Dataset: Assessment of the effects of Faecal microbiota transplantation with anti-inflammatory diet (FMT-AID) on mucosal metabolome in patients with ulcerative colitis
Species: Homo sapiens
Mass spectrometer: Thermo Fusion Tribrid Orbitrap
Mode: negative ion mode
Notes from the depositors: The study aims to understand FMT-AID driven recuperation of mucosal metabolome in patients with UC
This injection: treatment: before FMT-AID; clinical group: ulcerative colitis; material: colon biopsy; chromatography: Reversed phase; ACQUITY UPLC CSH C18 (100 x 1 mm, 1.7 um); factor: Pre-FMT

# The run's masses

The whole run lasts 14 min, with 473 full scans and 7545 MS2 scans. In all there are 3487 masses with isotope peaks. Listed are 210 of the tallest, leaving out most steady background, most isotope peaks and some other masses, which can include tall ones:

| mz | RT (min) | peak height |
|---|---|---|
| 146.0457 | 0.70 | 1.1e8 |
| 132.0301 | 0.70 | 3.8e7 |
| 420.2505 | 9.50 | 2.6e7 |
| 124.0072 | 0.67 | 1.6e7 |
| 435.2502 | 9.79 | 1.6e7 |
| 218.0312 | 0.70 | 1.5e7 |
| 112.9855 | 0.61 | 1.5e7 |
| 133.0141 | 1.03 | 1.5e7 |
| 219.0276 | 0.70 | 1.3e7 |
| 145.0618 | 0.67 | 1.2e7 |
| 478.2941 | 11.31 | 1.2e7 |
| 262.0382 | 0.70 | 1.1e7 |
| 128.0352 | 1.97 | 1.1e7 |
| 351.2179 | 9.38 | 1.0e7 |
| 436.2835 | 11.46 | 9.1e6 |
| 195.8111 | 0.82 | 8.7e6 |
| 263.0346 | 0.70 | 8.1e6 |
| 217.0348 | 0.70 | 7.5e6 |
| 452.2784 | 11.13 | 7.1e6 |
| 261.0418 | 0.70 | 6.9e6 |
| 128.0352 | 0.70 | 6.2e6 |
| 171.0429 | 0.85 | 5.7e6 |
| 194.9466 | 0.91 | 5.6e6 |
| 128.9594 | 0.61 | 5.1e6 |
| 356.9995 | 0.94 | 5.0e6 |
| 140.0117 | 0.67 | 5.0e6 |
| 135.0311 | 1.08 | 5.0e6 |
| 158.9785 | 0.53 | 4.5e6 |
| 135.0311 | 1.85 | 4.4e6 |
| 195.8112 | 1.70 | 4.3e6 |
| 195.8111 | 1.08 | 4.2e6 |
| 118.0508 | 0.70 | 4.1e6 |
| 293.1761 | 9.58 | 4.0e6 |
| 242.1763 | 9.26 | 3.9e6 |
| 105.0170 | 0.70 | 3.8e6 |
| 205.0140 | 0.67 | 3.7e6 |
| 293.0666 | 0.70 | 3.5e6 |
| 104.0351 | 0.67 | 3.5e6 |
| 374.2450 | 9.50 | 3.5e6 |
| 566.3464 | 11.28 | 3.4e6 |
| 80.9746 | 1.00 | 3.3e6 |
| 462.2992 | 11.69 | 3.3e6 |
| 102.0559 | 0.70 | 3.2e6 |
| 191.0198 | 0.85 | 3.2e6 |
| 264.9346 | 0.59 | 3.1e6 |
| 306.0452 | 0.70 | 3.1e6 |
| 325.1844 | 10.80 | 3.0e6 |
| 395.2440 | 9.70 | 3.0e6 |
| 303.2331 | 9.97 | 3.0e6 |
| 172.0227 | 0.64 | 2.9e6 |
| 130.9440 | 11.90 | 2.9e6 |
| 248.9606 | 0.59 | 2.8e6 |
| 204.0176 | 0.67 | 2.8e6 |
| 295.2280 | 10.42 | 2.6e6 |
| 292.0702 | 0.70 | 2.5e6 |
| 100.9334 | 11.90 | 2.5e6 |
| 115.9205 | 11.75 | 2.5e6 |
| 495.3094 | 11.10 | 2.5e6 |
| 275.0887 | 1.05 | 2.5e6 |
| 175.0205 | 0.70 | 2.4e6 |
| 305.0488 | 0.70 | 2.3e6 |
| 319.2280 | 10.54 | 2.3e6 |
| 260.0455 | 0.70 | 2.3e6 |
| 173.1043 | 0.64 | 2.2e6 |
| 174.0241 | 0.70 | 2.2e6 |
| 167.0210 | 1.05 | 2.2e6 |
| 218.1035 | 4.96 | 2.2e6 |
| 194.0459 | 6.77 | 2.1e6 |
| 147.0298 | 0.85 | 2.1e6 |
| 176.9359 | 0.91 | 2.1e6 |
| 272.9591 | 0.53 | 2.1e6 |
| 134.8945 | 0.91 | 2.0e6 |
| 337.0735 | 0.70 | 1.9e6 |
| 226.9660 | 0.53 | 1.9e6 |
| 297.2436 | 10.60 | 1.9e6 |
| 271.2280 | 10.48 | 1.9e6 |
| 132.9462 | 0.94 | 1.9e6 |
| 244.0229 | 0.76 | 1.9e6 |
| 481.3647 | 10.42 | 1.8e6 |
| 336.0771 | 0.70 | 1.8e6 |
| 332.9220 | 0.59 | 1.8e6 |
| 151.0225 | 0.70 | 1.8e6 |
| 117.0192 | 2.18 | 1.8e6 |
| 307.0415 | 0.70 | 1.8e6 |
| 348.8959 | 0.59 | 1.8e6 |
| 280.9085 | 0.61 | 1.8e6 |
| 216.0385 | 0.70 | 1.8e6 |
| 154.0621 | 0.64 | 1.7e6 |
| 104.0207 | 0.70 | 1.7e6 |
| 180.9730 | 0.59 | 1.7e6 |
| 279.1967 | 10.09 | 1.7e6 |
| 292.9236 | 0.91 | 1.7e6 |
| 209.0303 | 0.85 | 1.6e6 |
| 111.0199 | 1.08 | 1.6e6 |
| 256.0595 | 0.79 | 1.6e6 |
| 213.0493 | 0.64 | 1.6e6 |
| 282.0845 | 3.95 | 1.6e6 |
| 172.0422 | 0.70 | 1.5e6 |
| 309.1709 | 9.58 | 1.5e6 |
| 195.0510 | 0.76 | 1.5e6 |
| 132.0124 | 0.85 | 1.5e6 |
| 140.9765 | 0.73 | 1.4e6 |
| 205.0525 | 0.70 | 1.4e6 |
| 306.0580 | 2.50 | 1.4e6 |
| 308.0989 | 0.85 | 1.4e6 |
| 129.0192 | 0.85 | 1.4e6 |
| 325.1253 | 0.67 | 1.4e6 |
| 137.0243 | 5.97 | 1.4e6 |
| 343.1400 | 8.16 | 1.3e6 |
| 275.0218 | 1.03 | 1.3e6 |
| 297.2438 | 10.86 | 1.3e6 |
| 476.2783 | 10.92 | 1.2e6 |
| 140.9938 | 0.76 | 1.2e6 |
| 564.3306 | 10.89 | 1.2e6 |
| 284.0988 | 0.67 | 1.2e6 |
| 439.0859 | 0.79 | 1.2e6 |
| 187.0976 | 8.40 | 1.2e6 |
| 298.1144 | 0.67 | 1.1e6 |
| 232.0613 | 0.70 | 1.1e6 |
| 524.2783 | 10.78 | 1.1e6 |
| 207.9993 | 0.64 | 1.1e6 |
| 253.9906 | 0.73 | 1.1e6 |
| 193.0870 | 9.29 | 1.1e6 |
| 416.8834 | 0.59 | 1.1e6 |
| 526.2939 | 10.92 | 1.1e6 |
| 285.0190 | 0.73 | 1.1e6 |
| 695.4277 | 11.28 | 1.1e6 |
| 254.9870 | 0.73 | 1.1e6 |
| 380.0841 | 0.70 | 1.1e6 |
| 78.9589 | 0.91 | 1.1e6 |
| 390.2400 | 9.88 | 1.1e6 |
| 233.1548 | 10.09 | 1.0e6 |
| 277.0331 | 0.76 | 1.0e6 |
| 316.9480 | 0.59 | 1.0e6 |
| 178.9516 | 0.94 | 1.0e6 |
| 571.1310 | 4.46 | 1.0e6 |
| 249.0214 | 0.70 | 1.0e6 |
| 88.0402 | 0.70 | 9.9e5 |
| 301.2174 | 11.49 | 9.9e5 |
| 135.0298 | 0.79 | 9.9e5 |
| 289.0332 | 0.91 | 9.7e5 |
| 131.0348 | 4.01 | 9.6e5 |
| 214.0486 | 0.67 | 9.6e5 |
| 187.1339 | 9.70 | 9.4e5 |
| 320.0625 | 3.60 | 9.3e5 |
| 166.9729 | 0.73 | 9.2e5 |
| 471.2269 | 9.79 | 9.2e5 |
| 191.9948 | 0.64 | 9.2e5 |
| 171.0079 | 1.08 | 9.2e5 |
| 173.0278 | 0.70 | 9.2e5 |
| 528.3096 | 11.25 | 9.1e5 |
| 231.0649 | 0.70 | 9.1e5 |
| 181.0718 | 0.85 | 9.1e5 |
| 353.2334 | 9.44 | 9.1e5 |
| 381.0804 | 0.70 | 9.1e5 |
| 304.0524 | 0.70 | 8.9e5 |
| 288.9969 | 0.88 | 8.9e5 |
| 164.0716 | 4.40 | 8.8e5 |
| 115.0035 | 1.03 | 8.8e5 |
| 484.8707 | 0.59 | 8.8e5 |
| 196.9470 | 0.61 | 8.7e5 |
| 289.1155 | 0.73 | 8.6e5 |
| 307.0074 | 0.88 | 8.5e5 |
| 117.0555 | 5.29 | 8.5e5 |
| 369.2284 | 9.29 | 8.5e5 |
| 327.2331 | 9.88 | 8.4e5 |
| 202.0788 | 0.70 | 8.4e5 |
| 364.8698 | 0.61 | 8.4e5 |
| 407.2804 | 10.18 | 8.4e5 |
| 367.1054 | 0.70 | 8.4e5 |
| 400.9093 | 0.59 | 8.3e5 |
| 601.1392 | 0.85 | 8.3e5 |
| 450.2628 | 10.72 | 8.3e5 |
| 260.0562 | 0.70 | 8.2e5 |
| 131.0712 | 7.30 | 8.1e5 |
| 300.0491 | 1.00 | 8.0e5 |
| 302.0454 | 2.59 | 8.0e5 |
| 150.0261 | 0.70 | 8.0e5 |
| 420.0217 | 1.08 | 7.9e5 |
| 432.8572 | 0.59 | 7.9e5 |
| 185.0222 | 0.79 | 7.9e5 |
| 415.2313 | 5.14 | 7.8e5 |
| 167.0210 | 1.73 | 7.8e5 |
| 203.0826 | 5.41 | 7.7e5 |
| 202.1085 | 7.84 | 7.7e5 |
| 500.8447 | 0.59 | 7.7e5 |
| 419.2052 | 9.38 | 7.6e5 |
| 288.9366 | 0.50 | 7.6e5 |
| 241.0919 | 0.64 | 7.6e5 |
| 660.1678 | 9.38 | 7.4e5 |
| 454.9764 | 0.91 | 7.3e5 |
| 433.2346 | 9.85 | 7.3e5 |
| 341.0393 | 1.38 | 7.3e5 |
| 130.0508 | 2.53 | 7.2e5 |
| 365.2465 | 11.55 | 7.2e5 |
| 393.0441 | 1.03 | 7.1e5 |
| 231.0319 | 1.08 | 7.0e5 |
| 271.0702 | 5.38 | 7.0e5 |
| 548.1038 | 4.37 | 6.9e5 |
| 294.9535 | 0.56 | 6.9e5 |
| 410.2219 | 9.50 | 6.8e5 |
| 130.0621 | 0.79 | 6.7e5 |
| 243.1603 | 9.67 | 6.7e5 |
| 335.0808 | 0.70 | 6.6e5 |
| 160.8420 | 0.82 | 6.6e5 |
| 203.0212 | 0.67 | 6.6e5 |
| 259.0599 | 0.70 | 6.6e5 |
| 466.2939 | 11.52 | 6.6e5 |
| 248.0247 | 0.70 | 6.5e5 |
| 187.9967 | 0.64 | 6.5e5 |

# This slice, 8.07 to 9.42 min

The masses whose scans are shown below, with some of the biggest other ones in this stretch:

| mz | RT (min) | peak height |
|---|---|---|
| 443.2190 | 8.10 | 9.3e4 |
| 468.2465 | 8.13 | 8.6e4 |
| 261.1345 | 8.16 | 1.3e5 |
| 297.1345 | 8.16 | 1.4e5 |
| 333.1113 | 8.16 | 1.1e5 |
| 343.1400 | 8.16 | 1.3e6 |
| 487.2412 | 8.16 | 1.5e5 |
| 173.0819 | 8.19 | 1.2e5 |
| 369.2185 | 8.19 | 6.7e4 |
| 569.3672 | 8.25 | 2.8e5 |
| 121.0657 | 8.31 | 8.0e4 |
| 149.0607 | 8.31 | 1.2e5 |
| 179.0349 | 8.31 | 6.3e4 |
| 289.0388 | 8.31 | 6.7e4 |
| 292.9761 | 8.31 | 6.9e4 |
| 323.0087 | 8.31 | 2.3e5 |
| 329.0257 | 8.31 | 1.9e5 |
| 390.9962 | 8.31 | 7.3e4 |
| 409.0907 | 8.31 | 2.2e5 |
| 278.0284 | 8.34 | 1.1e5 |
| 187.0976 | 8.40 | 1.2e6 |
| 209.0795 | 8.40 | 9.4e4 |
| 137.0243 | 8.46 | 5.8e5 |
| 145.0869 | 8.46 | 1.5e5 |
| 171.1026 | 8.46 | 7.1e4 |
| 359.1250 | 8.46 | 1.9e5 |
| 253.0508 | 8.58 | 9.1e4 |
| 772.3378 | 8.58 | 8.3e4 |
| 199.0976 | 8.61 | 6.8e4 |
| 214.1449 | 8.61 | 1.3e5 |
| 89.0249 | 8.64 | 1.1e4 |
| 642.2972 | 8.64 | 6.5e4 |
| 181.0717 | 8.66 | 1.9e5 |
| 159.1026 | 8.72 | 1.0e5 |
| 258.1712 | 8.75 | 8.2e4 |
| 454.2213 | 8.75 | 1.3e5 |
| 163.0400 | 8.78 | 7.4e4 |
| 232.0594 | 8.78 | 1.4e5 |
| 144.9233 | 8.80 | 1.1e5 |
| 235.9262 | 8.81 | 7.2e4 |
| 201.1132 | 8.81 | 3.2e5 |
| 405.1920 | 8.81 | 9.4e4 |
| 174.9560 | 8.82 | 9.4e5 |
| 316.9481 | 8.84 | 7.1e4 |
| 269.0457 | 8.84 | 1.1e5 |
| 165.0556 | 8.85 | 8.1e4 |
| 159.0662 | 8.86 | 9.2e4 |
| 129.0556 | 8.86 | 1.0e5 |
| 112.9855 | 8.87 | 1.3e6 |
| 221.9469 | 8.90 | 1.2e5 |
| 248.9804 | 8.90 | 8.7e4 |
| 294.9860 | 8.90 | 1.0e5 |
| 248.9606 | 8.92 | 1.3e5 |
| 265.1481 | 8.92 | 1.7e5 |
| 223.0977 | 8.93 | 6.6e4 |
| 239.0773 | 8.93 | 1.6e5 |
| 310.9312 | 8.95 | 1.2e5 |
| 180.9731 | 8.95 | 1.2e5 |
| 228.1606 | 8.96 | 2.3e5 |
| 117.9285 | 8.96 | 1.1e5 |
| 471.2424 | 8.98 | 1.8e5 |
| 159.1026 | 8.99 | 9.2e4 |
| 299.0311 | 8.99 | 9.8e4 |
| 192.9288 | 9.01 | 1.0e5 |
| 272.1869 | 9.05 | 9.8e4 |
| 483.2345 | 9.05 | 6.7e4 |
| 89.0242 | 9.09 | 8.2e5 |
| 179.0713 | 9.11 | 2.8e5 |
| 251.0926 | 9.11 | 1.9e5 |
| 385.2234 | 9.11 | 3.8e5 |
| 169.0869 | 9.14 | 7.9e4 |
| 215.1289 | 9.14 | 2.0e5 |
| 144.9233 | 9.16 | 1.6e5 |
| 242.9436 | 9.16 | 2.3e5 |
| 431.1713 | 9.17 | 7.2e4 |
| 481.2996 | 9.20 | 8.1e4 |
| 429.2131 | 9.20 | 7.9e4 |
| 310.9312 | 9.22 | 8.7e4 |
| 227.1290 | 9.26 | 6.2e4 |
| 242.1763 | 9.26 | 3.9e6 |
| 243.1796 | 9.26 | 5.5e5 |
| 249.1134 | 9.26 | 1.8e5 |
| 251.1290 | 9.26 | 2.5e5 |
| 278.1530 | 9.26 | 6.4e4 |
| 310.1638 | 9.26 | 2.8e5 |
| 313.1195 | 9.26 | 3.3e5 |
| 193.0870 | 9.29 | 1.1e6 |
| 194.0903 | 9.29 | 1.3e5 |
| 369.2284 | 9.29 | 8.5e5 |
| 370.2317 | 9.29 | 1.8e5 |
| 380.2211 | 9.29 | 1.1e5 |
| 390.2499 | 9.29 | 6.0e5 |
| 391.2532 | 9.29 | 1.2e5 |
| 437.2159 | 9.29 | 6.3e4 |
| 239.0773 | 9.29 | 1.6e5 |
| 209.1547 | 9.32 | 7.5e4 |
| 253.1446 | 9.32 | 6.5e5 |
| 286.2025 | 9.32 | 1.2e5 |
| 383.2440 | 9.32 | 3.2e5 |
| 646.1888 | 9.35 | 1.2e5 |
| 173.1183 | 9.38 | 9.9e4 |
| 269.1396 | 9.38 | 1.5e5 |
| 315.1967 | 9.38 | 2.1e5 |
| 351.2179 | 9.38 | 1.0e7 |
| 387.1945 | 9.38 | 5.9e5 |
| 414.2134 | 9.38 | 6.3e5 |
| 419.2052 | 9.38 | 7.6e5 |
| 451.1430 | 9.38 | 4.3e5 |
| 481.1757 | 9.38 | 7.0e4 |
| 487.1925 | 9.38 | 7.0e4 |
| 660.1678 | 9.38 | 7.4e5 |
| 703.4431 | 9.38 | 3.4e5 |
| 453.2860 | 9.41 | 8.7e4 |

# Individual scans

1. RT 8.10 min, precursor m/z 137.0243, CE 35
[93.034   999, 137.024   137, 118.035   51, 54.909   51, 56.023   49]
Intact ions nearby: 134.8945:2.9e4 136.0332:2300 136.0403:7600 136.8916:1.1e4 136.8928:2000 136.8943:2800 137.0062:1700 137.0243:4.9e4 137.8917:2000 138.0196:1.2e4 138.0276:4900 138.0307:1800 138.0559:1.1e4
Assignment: Likely formula C7H6O3 ([M-H]-, ion C7H5O3-). Confidence 0.90.
Fragment ions:
93.034 C6H5O- (loss of CO2)
137.024 precursor
Structure candidates for C7H6O3 [M-H]-, most likely first:
Salicylic acid, O=C(O)c1ccccc1O, p=0.36
none of these, p=0.64

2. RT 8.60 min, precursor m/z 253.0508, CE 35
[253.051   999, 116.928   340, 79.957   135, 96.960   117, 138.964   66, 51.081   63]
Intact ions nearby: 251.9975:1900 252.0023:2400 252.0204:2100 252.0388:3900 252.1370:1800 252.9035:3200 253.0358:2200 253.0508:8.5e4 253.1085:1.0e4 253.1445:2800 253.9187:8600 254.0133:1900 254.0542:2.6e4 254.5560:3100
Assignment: Best ion formula, uncertain: C15H9O4-.

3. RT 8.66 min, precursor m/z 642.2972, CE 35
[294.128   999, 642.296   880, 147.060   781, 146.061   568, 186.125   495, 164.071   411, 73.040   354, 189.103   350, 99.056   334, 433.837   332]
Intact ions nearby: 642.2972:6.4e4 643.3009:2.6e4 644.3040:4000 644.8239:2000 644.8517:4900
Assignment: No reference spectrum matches. Formula candidates: C38H42F2N3O2S-, score 0.50; C35H43F3N3O3S-, score 0.25.

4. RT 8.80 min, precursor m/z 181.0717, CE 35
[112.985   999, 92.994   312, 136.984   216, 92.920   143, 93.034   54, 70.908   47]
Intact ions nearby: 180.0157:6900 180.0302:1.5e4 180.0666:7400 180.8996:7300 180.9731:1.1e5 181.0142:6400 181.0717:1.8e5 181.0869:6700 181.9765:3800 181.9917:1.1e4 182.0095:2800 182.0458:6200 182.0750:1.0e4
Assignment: Best ion formula, uncertain: C6H13O6-. Much of the strong signal is not assigned to this ion.

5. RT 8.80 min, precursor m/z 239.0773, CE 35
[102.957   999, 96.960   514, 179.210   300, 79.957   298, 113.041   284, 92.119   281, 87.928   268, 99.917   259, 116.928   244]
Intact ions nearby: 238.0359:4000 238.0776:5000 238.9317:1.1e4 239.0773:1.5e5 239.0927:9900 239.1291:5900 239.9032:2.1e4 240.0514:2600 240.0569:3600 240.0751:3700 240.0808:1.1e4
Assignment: Best ion formula, uncertain: C8H15O8-. This scan alone may not settle the call. Much of the strong signal is not assigned to this ion.

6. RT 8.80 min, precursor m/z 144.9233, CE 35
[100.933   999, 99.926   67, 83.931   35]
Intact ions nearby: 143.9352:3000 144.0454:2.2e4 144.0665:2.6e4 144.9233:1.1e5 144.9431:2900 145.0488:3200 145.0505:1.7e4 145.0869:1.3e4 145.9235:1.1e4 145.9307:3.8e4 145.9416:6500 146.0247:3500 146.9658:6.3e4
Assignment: Likely inorganic or metal-containing ion. Confidence 0.80.

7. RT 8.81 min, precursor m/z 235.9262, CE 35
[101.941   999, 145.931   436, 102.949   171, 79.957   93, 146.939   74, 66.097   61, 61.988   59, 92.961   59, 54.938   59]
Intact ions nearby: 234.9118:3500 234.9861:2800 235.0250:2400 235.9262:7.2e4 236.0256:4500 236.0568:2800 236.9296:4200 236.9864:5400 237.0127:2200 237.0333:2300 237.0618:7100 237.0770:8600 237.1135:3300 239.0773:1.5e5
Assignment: Likely inorganic or metal-containing ion. Confidence 0.80.

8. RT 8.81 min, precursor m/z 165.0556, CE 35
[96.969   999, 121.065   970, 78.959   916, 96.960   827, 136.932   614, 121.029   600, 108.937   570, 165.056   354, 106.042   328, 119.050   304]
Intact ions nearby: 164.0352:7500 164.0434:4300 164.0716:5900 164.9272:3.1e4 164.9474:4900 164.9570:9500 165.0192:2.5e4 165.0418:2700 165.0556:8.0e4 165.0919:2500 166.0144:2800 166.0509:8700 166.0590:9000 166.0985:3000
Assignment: Composition C9H9O3-; not identified further. Much of the strong signal is not assigned to this ion.

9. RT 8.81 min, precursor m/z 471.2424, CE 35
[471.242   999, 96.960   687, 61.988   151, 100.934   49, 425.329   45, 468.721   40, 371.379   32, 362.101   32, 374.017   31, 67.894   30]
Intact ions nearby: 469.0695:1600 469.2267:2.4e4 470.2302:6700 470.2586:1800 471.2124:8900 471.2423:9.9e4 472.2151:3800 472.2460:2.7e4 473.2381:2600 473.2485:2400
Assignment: Best ion formula, uncertain: C24H39O7S-. Confidence 0.87. Likely class: Steroids and steroid derivatives. This scan alone may not settle the call.
Fragment ions:
96.960 HO4S-
471.242 precursor

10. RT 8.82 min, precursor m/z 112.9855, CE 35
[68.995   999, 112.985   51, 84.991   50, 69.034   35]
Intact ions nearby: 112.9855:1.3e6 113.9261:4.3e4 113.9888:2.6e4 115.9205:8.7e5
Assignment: [M-H]- of C2HF3O2, probably Trifluoroacetic acid, O=C(O)C(F)(F)F. Confidence 0.81. Likely class: Carboxylic acids and derivatives.
Fragment ions:
68.995 CF3- (loss of CO2)
84.991 CF3O- (loss of CO)
112.985 precursor
Structure candidates for C2HF3O2 [M-H]-, most likely first:
Trifluoroacetic acid, O=C(O)C(F)(F)F, p=0.81
none of these, p=0.19

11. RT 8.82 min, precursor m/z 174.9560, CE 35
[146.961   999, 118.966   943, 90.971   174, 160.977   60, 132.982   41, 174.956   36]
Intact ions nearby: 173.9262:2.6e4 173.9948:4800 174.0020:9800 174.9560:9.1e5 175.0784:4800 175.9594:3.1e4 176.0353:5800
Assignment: Likely calcium adduct ion: CaC3H3O6-. Confidence 0.89.

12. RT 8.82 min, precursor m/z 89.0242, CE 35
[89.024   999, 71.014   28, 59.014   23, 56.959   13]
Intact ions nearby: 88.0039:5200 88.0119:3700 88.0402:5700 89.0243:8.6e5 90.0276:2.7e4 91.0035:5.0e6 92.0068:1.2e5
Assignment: Best ion formula, uncertain: C3H5O3-. Confidence 0.84.
Fragment ions:
59.014 C2H3O2- (loss of CH2O)
71.014 C3H3O2- (loss of H2O)
89.024 precursor
Structure candidates for C3H6O3 [M-H]-, most likely first:
Glyceraldehyde, O=CC(O)CO, p=0.30
2-(hydroxymethyl)oxiran-2-ol, OCC1(O)CO1, p=0.04
3-(hydroxymethyl)oxiran-2-ol, OCC1OC1O, p=0.03
none of these, p=0.63

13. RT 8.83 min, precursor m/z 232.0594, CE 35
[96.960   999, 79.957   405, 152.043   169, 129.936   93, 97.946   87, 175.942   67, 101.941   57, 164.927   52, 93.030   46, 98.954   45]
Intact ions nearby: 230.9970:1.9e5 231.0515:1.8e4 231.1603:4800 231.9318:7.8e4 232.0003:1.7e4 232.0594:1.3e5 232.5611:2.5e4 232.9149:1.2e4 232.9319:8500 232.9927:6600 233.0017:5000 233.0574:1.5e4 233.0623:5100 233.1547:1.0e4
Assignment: Likely inorganic or metal-containing ion. Confidence 0.80. The spectrum may be mixed.

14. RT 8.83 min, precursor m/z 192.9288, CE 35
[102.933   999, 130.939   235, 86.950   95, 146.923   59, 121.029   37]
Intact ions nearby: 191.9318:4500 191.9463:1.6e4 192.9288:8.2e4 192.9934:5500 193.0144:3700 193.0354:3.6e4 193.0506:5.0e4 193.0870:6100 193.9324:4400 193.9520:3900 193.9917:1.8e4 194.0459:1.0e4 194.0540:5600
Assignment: Likely inorganic or metal-containing ion. Confidence 0.80. The spectrum may be mixed.

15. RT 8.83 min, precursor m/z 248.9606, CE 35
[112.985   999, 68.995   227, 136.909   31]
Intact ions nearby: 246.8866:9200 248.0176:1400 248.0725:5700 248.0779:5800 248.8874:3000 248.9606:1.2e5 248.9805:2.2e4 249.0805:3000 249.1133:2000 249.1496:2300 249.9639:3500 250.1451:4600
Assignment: Likely inorganic or metal-containing ion. Confidence 0.80.

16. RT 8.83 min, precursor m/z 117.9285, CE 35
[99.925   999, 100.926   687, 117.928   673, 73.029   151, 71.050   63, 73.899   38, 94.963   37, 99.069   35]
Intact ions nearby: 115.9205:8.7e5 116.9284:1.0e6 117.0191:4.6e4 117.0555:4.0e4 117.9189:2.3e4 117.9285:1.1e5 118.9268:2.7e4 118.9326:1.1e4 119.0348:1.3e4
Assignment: Likely inorganic or metal-containing ion. Confidence 0.80.

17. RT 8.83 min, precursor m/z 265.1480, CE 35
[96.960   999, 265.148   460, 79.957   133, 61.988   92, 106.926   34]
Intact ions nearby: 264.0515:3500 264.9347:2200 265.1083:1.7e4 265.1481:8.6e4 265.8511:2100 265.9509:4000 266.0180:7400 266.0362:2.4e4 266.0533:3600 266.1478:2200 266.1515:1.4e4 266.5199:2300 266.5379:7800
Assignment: [M-H]- of C12H26O4S; probably Dodecyl sulfate, CCCCCCCCCCCCOS(=O)(=O)O or a near isomer. Confidence 0.72. Likely class: Organic sulfuric acids and derivatives.
Fragment ions:
96.960 HO4S-
265.148 precursor

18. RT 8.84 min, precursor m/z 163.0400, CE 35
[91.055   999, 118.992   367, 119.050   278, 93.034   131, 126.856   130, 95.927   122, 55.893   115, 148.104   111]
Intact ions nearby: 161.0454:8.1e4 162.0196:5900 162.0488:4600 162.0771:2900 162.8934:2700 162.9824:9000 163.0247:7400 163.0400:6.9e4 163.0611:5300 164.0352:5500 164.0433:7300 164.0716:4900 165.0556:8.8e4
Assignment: [M-H]- of C9H8O3; best candidate, uncertain: Phenylpyruvic acid, O=C(O)C(=O)Cc1ccccc1. Confidence 0.63. Likely class: Benzene and substituted derivatives. This scan alone may not settle the call.
Fragment ions:
91.055 C7H7- (loss of C2O3)
93.034 C6H5O- (loss of C3H2O2)
119.050 C8H7O- (loss of CO2)
Structure candidates for C9H8O3 [M-H]-, most likely first:
Phenylpyruvic acid, O=C(O)C(=O)Cc1ccccc1, p=0.63
none of these, p=0.37

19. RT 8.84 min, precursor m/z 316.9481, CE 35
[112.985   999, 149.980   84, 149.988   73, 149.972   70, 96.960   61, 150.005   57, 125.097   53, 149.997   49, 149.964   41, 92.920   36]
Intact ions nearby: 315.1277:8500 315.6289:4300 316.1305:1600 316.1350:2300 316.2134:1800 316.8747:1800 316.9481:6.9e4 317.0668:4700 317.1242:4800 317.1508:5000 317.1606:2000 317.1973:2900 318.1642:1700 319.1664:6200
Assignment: Likely inorganic or metal-containing ion. Confidence 0.80.

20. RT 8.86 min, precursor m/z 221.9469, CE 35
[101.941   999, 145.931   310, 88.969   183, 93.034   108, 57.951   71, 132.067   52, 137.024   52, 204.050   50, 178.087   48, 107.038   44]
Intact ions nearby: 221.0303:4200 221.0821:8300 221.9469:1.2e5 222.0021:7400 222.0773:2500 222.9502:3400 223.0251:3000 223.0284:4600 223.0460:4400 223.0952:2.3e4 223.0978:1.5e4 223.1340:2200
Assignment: Likely inorganic or metal-containing ion. Confidence 0.80.

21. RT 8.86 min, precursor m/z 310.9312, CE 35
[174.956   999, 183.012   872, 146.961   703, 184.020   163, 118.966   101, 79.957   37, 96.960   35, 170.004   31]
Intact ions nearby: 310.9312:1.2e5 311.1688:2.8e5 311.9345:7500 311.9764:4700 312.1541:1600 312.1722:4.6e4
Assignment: Likely inorganic or metal-containing ion. Confidence 0.80. The spectrum may be mixed.

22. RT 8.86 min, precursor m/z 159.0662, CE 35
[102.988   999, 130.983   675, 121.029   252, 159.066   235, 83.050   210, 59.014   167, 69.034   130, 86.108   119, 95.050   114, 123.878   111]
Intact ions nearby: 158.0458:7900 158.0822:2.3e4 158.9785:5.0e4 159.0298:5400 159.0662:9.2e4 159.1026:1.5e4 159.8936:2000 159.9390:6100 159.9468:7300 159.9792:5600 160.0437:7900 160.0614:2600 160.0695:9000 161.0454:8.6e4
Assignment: Best ion formula, uncertain: C7H11O4-. Much of the strong signal is not assigned to this ion.

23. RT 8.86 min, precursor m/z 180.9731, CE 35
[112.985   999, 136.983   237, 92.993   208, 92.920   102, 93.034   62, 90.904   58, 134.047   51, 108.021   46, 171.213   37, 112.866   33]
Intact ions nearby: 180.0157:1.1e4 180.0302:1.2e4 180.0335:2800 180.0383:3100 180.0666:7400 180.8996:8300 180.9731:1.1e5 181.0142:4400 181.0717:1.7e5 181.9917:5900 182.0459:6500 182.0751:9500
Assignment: [M-H+HCOONa]- of C2HF3O2, probably Trifluoroacetic acid, O=C(O)C(F)(F)F. Another ion of the same compound would help confirm this. Confidence 0.73. The spectrum may be mixed.
Fragment ions:
112.985 C2F3O2- (loss of CHNaO2)
136.983 C2HF3NaO2- (loss of CO2)

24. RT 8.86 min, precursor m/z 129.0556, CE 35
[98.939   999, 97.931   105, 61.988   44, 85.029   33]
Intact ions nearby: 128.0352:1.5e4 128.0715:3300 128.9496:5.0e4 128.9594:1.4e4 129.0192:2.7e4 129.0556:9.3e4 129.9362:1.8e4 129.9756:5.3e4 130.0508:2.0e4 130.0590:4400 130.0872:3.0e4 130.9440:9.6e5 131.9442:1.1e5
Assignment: Best ion formula, uncertain: C6H9O3-. This scan alone may not settle the call. Much of the strong signal is not assigned to this ion. The spectrum may be mixed.

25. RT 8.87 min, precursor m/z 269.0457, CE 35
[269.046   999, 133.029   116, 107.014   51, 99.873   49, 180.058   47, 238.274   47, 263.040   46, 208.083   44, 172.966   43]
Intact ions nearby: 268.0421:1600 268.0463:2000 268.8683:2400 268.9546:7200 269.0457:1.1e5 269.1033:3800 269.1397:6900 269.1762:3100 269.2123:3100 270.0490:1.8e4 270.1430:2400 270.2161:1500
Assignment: Likely formula C15H10O5 ([M-H]-, ion C15H9O5-).

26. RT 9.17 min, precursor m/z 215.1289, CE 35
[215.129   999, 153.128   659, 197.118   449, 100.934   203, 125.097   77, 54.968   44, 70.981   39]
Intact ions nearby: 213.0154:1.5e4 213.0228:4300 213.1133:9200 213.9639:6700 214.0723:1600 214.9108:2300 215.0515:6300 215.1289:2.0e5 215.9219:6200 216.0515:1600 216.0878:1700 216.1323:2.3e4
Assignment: Likely formula C11H20O4 ([M-H]-, ion C11H19O4-). Confidence 0.99. Likely class: Fatty Acyls.
Fragment ions:
125.097 C8H13O- (loss of C3H6O3)
153.128 C10H17O- (loss of CH2O3)
197.118 C11H17O3- (loss of H2O)
215.129 precursor

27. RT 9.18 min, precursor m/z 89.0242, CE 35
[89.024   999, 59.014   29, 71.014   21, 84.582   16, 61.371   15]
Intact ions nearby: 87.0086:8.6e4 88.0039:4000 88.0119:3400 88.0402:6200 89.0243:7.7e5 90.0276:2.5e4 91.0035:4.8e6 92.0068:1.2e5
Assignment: Tentatively Glyceraldehyde, O=CC(O)CO or a related isomer (C3H6O3, [M-H]-). Confidence 0.53.
Fragment ions:
59.014 C2H3O2- (loss of CH2O)
71.014 C3H3O2- (loss of H2O)
89.024 precursor

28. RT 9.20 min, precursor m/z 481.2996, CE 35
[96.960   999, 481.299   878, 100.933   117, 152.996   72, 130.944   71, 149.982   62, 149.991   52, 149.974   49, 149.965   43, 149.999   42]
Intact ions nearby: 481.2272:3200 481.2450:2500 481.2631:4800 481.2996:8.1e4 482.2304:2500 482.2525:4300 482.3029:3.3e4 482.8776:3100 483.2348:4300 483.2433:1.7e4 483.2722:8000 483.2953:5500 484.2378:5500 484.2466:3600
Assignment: Likely formula C27H46O5S ([M-H]-, ion C27H45O5S-). Confidence 0.93. Likely class: Steroids and steroid derivatives. This scan alone may not settle the call.
Fragment ions:
96.960 HO4S-
481.299 precursor
Structure candidates for C27H46O5S [M-H]-, most likely first:
larsucosterol, CC(CCCC(C)(C)O)C1CCC2C3CC=C4CC(OS(=O)(=O)O)CCC4(C)C3CCC12C, p=0.41
CC(C)CCCC(C)C1CCC2C3CC4OC45CC(OS(=O)(=O)O)CCC5(C)C3CCC12C, p=0.07
hydroxycholesterol 3-sulfate, CC(C)C(O)CCC(C)C1CCC2C3CC=C4CC(OS(=O)(=O)O)CCC4(C)C3CCC12C, p=0.04
hydroxycholesterol 24-sulfate, CC(C)C(CCC(C)C1CCC2C3CC=C4CC(O)CCC4(C)C3CCC12C)OS(=O)(=O)O, p=0.04
CC(C)CCCC(C)C1CCC2C3C(O)C=C4CC(OS(=O)(=O)O)CCC4(C)C3CCC12C, p=0.04
none of these, p=0.40

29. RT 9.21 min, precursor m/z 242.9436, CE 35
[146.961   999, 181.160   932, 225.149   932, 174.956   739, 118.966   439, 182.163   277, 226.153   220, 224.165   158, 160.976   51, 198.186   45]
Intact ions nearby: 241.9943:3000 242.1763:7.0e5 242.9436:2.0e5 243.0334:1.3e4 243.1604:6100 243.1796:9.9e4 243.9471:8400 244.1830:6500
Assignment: Likely inorganic or metal-containing ion. This scan alone may not settle the call. Confidence 0.78.

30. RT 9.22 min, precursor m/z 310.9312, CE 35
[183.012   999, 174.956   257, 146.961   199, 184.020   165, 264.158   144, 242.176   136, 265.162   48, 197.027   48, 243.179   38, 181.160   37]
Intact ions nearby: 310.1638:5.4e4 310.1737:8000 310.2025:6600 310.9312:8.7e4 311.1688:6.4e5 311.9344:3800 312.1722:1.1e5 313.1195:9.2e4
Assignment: Likely inorganic or metal-containing ion. This scan alone may not settle the call. Confidence 0.78. The spectrum may be mixed.

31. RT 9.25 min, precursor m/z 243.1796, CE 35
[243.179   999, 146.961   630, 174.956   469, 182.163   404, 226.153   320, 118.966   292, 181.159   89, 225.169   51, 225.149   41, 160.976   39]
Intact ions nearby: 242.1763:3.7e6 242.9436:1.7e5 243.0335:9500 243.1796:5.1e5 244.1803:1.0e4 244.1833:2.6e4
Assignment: Composition C13H24NO3-; not identified further. The selected precursor is its M+1 isotope peak.

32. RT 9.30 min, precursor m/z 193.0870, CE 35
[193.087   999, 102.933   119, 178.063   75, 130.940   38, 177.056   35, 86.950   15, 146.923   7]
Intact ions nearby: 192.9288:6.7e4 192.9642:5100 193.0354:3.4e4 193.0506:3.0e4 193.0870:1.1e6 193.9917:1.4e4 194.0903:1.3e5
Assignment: Best ion formula, uncertain: C11H13O3-.

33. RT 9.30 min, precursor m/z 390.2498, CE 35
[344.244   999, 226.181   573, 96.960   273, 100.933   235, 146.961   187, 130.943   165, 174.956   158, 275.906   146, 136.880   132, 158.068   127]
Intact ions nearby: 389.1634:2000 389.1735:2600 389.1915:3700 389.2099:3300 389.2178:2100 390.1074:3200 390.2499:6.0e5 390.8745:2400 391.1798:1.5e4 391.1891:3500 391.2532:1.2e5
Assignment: Best ion formula, uncertain: C19H36NO7-. Confidence 0.78.
Fragment ions:
226.181 C13H24NO2-
344.244 C18H34NO5- (loss of CH2O2)

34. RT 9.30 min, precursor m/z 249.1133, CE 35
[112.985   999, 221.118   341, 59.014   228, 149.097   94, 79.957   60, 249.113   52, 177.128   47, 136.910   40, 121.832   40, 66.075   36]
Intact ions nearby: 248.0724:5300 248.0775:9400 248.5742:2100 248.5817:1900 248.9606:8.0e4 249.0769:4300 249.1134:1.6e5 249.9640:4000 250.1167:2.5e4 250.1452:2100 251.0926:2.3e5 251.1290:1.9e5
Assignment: Composition C14H17O4-; not identified further. Much of the strong signal is not assigned to this ion.

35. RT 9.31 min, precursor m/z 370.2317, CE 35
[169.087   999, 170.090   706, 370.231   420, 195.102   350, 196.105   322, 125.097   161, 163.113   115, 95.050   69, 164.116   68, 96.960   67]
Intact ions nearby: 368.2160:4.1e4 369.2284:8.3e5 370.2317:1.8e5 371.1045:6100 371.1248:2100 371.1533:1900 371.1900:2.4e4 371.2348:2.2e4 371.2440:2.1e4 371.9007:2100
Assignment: Tentatively 6-keto-PGF1a, CCCCCC(O)C=CC1C(O)CC(O)C1CC(=O)CCCCC(=O)O or a related isomer (C20H34O6, [M-H]-). Confidence 0.53. Likely class: Fatty Acyls. The selected precursor is its M+1 isotope peak.

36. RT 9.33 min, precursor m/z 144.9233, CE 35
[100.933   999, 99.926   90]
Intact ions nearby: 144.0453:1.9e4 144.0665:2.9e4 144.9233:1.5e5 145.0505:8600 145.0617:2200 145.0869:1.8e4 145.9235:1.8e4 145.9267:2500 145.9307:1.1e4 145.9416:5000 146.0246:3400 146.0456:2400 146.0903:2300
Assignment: Likely inorganic or metal-containing ion. Confidence 0.80.

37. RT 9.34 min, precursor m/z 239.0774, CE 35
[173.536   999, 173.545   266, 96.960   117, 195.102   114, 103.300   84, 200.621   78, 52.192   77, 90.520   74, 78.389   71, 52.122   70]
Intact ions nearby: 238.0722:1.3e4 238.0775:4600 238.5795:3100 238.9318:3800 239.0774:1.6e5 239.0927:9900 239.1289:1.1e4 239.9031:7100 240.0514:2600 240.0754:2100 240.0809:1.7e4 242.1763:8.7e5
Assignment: Composition C8H15O8-; not identified further. This scan alone may not settle the call. Much of the strong signal is not assigned to this ion.

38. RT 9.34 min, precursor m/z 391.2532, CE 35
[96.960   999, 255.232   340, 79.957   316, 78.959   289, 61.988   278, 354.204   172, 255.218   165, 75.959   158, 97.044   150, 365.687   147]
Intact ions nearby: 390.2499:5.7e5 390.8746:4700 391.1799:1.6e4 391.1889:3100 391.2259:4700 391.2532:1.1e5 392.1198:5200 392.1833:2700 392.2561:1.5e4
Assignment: Best ion formula, uncertain: C19H36NO7-. The selected precursor is its M+1 isotope peak.

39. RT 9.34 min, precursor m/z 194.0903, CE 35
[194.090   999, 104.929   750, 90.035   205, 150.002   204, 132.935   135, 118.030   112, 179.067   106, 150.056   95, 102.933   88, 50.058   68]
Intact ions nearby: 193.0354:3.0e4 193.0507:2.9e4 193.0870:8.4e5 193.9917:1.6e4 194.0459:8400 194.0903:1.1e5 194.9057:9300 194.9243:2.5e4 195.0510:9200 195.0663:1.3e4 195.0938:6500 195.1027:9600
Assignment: Best ion formula, uncertain: C11H13O3-. The selected precursor is its M+1 isotope peak.

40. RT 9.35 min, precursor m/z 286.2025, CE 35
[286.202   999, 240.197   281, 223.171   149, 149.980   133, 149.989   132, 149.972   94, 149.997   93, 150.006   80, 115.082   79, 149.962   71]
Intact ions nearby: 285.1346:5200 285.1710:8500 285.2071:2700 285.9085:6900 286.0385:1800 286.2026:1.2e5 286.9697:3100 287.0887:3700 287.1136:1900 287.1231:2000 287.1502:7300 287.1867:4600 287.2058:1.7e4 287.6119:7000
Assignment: Best ion formula, uncertain: C15H28NO4-.

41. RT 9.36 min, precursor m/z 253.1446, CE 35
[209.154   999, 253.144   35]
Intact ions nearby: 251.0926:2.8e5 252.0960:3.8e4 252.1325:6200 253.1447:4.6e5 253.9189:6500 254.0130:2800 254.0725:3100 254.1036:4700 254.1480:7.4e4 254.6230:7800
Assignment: Composition C14H21O4-; not identified further. This scan alone may not settle the call. Confidence 0.98.
Fragment ions:
209.154 C13H21O2- (loss of CO2)
253.144 precursor

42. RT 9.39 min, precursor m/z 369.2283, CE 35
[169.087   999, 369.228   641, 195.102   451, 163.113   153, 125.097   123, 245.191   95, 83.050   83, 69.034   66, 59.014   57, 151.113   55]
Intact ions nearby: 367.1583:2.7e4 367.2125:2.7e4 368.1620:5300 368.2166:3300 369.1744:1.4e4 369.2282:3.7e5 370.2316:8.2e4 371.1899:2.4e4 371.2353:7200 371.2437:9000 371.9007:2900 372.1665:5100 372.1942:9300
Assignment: Level 3: C20H34O6 | [M-H]- | TXB2 or isomer | CCCCCC(O)C=CC1OC(O)CC(O)C1CC=CCCCC(=O)O. (Lipids and lipid-like molecules > Fatty Acyls).
Fragment ions:
59.014 C2H3O2-
69.034 C4H5O-
125.097 C8H13O-
151.113 C10H15O-
169.087 C9H13O3-
195.102 C11H15O3-
369.228 precursor

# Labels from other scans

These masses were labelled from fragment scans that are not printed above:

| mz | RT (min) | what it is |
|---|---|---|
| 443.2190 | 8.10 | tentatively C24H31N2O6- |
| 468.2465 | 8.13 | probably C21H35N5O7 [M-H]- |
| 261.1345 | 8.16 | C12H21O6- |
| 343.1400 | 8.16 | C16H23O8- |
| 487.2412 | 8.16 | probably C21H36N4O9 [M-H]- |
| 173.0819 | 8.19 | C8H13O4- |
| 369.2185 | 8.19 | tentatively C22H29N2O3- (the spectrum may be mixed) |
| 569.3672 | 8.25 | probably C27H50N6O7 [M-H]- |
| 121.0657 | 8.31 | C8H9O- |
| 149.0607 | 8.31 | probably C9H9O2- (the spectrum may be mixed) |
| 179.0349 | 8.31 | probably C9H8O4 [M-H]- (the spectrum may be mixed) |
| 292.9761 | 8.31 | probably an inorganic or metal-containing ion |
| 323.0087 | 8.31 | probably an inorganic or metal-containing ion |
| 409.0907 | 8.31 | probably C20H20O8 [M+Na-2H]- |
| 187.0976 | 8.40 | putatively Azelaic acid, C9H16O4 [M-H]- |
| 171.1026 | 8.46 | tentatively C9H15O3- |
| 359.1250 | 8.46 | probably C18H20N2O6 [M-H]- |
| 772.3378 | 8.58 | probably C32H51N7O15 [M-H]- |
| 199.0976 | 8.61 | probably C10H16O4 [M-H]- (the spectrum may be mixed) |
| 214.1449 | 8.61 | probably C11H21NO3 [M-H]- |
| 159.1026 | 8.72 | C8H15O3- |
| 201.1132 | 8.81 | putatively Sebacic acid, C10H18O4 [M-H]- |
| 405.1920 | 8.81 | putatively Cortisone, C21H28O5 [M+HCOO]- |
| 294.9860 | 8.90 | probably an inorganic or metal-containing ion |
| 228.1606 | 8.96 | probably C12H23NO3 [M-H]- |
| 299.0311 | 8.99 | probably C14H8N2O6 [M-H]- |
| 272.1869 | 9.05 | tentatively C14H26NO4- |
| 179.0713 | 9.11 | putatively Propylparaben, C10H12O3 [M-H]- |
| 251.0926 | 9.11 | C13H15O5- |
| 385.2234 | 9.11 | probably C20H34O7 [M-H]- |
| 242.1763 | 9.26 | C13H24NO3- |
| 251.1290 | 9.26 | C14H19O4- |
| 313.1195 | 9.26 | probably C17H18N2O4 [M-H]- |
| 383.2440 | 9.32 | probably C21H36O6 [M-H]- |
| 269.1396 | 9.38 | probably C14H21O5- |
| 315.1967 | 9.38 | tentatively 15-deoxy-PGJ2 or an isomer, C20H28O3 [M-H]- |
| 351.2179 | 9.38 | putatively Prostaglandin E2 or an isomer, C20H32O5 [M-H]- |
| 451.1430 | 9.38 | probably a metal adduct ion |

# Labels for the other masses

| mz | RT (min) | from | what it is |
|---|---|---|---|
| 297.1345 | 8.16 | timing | probably [M-H]- of the molecule that gives 343.1400 (C15H22O6) |
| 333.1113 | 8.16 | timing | probably [M+Cl]- of the molecule that gives 343.1400 (C15H22O6) |
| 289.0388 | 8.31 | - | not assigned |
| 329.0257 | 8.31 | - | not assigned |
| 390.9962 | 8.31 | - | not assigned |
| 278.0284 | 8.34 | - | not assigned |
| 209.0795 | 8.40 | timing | probably [M+Na-2H]- of the molecule that gives 187.0976 (putatively Azelaic acid) |
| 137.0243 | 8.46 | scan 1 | probably C7H6O3 [M-H]- |
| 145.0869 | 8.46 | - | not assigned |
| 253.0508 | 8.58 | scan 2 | tentatively C15H9O4- |
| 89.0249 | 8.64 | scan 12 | tentatively C3H5O3- |
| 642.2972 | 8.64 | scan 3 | not assigned |
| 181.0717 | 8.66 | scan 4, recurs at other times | tentatively C6H13O6- (the spectrum may be mixed) (perhaps background, or a peak's tail) |
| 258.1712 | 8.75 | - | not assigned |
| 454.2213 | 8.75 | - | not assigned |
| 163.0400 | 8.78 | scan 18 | tentatively Phenylpyruvic acid, C9H8O3 [M-H]- |
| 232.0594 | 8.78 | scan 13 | probably an inorganic or metal-containing ion |
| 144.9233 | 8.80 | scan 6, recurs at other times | probably an inorganic or metal-containing ion (perhaps background, or a peak's tail) |
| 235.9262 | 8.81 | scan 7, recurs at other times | probably an inorganic or metal-containing ion (perhaps background, or a peak's tail) |
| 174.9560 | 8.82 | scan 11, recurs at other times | probably a calcium adduct ion (perhaps background, or a peak's tail) |
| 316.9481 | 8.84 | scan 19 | probably an inorganic or metal-containing ion |
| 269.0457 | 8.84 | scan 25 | probably C15H10O5 [M-H]- |
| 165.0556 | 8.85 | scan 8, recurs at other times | probably C9H9O3- (the spectrum may be mixed) (perhaps background, or a peak's tail) |
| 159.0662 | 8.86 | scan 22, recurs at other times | tentatively C7H11O4- (the spectrum may be mixed) (perhaps background, or a peak's tail) |
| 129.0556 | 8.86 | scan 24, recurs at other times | tentatively C6H9O3- (the spectrum may be mixed) (perhaps background, or a peak's tail) |
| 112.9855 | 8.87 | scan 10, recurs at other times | likely Trifluoroacetic acid, C2HF3O2 [M-H]-, usually a lab contaminant (perhaps background, or a peak's tail) |
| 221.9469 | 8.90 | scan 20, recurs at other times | probably an inorganic or metal-containing ion (perhaps background, or a peak's tail) |
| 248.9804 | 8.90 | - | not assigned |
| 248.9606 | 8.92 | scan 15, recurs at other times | probably an inorganic or metal-containing ion (perhaps background, or a peak's tail) |
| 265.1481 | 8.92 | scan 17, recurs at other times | likely Dodecyl sulfate or an isomer, C12H26O4S [M-H]-, usually a lab contaminant (perhaps background, or a peak's tail) |
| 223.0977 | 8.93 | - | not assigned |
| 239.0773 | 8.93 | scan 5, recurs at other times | tentatively C8H15O8- (the spectrum may be mixed) (perhaps background, or a peak's tail) |
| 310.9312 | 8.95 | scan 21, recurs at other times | probably an inorganic or metal-containing ion (perhaps background, or a peak's tail) |
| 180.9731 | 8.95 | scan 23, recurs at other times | likely Trifluoroacetic acid, C2HF3O2 [M-H+HCOONa]- (the spectrum may be mixed), usually a lab contaminant (perhaps background, or a peak's tail) |
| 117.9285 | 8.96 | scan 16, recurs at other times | probably an inorganic or metal-containing ion (perhaps background, or a peak's tail) |
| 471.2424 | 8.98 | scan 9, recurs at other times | tentatively C24H39O7S- (perhaps background, or a peak's tail) |
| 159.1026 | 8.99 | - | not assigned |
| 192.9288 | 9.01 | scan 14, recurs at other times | probably an inorganic or metal-containing ion (perhaps background, or a peak's tail) |
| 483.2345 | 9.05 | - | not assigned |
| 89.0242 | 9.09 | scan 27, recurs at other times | tentatively Glyceraldehyde or an isomer, C3H6O3 [M-H]- (perhaps background, or a peak's tail) |
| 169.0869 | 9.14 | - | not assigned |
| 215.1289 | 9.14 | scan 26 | probably C11H20O4 [M-H]- |
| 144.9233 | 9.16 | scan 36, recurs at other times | probably an inorganic or metal-containing ion (perhaps background, or a peak's tail) |
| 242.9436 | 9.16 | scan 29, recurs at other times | probably an inorganic or metal-containing ion (perhaps background, or a peak's tail) |
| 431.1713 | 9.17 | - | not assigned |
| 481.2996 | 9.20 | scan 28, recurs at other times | probably C27H46O5S [M-H]- (perhaps background, or a peak's tail) |
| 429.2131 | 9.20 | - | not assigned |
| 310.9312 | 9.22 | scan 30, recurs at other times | probably an inorganic or metal-containing ion (perhaps background, or a peak's tail) |
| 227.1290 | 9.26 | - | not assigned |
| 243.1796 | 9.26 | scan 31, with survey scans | probably an isotope peak of 242.1763 |
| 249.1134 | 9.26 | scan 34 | probably C14H17O4- (the spectrum may be mixed) |
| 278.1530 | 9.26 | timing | probably [M+Cl]- of the molecule that gives 242.1763 (C13H25NO3) |
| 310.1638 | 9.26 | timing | probably [M-H+HCOONa]- of the molecule that gives 242.1763 (C13H25NO3) |
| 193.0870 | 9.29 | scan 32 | tentatively C11H13O3- |
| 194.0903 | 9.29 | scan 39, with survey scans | probably an isotope peak of 193.0870 |
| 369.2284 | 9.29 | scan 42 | tentatively TXB2 or an isomer, C20H34O6 [M-H]- |
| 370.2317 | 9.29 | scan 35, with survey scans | probably an isotope peak of 369.2284 |
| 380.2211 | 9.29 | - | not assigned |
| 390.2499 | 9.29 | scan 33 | tentatively C19H36NO7- |
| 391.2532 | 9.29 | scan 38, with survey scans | probably an isotope peak of 390.2499 |
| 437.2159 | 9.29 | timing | probably [M-H+HCOONa]- of the molecule that gives 369.2284 (tentatively TXB2 or an isomer) |
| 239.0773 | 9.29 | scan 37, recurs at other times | probably C8H15O8- (the spectrum may be mixed) (perhaps background, or a peak's tail) |
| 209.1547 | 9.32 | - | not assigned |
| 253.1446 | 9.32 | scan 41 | probably C14H21O4- |
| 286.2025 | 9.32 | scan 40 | tentatively C15H28NO4- |
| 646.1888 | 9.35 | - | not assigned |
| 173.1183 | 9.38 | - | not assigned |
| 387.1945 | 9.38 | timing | probably [M+Cl]- of the molecule that gives 351.2179 (putatively Prostaglandin E2 or an isomer) |
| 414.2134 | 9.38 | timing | probably [M+NO3]- of the molecule that gives 351.2179 (putatively Prostaglandin E2 or an isomer) |
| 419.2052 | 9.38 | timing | probably [M-H+HCOONa]- of the molecule that gives 351.2179 (putatively Prostaglandin E2 or an isomer) |
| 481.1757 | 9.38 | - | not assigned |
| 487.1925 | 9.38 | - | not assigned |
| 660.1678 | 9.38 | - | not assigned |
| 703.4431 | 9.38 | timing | probably [2M-H]- of the molecule that gives 351.2179 (putatively Prostaglandin E2 or an isomer) |
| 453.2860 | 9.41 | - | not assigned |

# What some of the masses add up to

- At 8.16 min, 3 masses probably come from one molecule, C15H22O6: 343.1400 [M+HCOO]-, 297.1345 [M-H]- and 333.1113 [M+Cl]-.
- At 8.40 min, 2 masses probably come from one molecule, putatively Azelaic acid (C9H16O4): 187.0976 [M-H]- and 209.0795 [M+Na-2H]-.
- At 9.26 min, 3 masses probably come from one molecule, C13H25NO3: 242.1763 [M-H]-, 278.1530 [M+Cl]- and 310.1638 [M-H+HCOONa]-.
- At 9.29 min, 2 masses probably come from one molecule, tentatively TXB2 or an isomer (C20H34O6): 369.2284 [M-H]- and 437.2159 [M-H+HCOONa]-.
- At 9.38 min, 5 masses probably come from one molecule, putatively Prostaglandin E2 or an isomer (C20H32O5): 351.2179 [M-H]-, 387.1945 [M+Cl]-, 414.2134 [M+NO3]-, 419.2052 [M-H+HCOONa]- and 703.4431 [2M-H]-.